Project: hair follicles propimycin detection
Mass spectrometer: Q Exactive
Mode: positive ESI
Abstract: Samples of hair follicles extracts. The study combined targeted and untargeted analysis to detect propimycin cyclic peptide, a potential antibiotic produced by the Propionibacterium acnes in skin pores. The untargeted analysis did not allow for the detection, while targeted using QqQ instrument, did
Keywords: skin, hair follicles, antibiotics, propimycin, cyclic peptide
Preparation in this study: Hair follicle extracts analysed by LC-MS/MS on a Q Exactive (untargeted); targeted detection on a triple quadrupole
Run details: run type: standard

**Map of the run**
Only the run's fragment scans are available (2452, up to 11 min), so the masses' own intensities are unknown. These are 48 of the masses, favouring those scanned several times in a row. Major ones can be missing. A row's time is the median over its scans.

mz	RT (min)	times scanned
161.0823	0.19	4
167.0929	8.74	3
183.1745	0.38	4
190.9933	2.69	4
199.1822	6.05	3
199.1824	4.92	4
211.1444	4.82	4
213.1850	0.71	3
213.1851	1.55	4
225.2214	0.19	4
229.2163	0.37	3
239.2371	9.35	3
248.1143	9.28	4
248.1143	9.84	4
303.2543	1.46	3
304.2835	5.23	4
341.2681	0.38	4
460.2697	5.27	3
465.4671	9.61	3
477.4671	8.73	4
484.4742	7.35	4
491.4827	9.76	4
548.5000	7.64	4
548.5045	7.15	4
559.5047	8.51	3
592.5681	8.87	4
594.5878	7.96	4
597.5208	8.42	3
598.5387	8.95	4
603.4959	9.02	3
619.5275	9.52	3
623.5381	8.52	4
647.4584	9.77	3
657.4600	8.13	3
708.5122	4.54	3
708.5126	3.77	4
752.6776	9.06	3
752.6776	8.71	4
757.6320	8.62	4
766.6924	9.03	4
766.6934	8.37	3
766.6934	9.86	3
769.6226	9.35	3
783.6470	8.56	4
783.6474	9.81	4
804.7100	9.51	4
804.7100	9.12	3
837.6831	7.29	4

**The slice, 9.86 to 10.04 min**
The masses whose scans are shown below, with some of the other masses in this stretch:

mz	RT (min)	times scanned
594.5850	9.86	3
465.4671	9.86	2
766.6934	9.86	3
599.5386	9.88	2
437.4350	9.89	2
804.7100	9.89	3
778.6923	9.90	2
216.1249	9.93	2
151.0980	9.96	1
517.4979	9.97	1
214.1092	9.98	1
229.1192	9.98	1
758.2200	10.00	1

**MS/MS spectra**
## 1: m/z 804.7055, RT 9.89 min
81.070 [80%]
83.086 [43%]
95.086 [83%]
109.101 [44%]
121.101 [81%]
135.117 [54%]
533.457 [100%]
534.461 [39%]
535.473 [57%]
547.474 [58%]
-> Ion formula C50H94NO6+; adduct and structure open.
Fragment ions:
- 81.070 C6H9+
- 83.086 C6H11+
- 95.086 C7H11+
- 109.101 C8H13+
- 533.457 C34H61O4+
- 535.473 C34H63O4+
- 547.474 C35H63O4+

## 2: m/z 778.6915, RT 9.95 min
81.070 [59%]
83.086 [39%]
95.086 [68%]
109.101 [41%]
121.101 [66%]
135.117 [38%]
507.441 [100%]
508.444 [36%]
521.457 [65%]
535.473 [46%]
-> [M+NH4]+ of TG 45:2, C48H88O6 (rule-based lipid annotation).
Fragment ions:
- 81.070 C6H9+
- 83.086 C6H11+
- 95.086 C7H11+
- 109.101 C8H13+
- 507.441 C32H59O4+
- 521.457 C33H61O4+
- 535.473 C34H63O4+

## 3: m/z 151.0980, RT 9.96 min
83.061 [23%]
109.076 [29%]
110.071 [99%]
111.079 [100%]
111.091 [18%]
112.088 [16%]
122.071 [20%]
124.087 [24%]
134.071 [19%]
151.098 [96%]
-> Ion formula C7H11N4+; adduct and structure open.
Fragment ions:
- 83.061 C4H7N2+ loss of C3H4N2
- 109.076 C6H9N2+ loss of CH2N2
- 110.071 C5H8N3+ loss of C2H3N
- 111.091 C6H11N2+ loss of CN2
- 112.088 C5H10N3+ loss of C2HN
- 122.071 C6H8N3+ loss of CH3N
- 124.087 C6H10N3+ loss of HCN
- 134.071 C7H8N3+ loss of NH3
- 151.098 C7H11N4+ (precursor)

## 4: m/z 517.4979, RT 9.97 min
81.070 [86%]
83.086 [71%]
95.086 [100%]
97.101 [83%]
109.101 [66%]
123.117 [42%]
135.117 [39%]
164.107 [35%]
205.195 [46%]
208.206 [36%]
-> Tentative formulas, best first: C35H65O2+, score 0.73. Under C35H65O2+: fragment formulas: 205.195 C15H25+, 109.101 C8H13+, 97.101 C7H13+, 95.086 C7H11+, 83.086 C6H11+, 81.070 C6H9+.

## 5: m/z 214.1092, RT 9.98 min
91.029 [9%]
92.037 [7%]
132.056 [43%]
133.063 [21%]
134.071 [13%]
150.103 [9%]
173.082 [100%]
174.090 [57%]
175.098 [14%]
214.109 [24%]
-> Ion formula C11H12N5+; adduct and structure open.
Fragment ions:
- 91.029 C5H3N2+
- 132.056 C7H6N3+ loss of C4H6N2
- 133.063 C7H7N3+•
- 134.071 C7H8N3+ loss of C4H4N2
- 173.082 C9H9N4+ loss of C2H3N
- 174.090 C9H10N4+•
- 175.098 C9H11N4+ loss of C2HN
- 214.109 C11H12N5+ (precursor)

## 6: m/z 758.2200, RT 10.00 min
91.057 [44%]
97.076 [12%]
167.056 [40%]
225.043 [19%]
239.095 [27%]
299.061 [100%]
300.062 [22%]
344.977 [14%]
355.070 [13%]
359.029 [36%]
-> Reads as siloxane background ion.

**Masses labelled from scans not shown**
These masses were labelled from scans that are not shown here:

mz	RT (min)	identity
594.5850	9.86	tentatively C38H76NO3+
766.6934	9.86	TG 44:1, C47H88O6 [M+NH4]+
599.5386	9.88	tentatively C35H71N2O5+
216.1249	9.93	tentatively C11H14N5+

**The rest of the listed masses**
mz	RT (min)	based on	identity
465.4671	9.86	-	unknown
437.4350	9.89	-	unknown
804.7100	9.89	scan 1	C50H94NO6+
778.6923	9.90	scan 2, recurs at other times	TG 45:2, C48H88O6 [M+NH4]+ (perhaps background, or a peak's tail)
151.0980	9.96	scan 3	C7H11N4+
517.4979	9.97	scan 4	unknown
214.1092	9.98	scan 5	C11H12N5+
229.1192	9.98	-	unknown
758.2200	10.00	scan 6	probably a siloxane background ion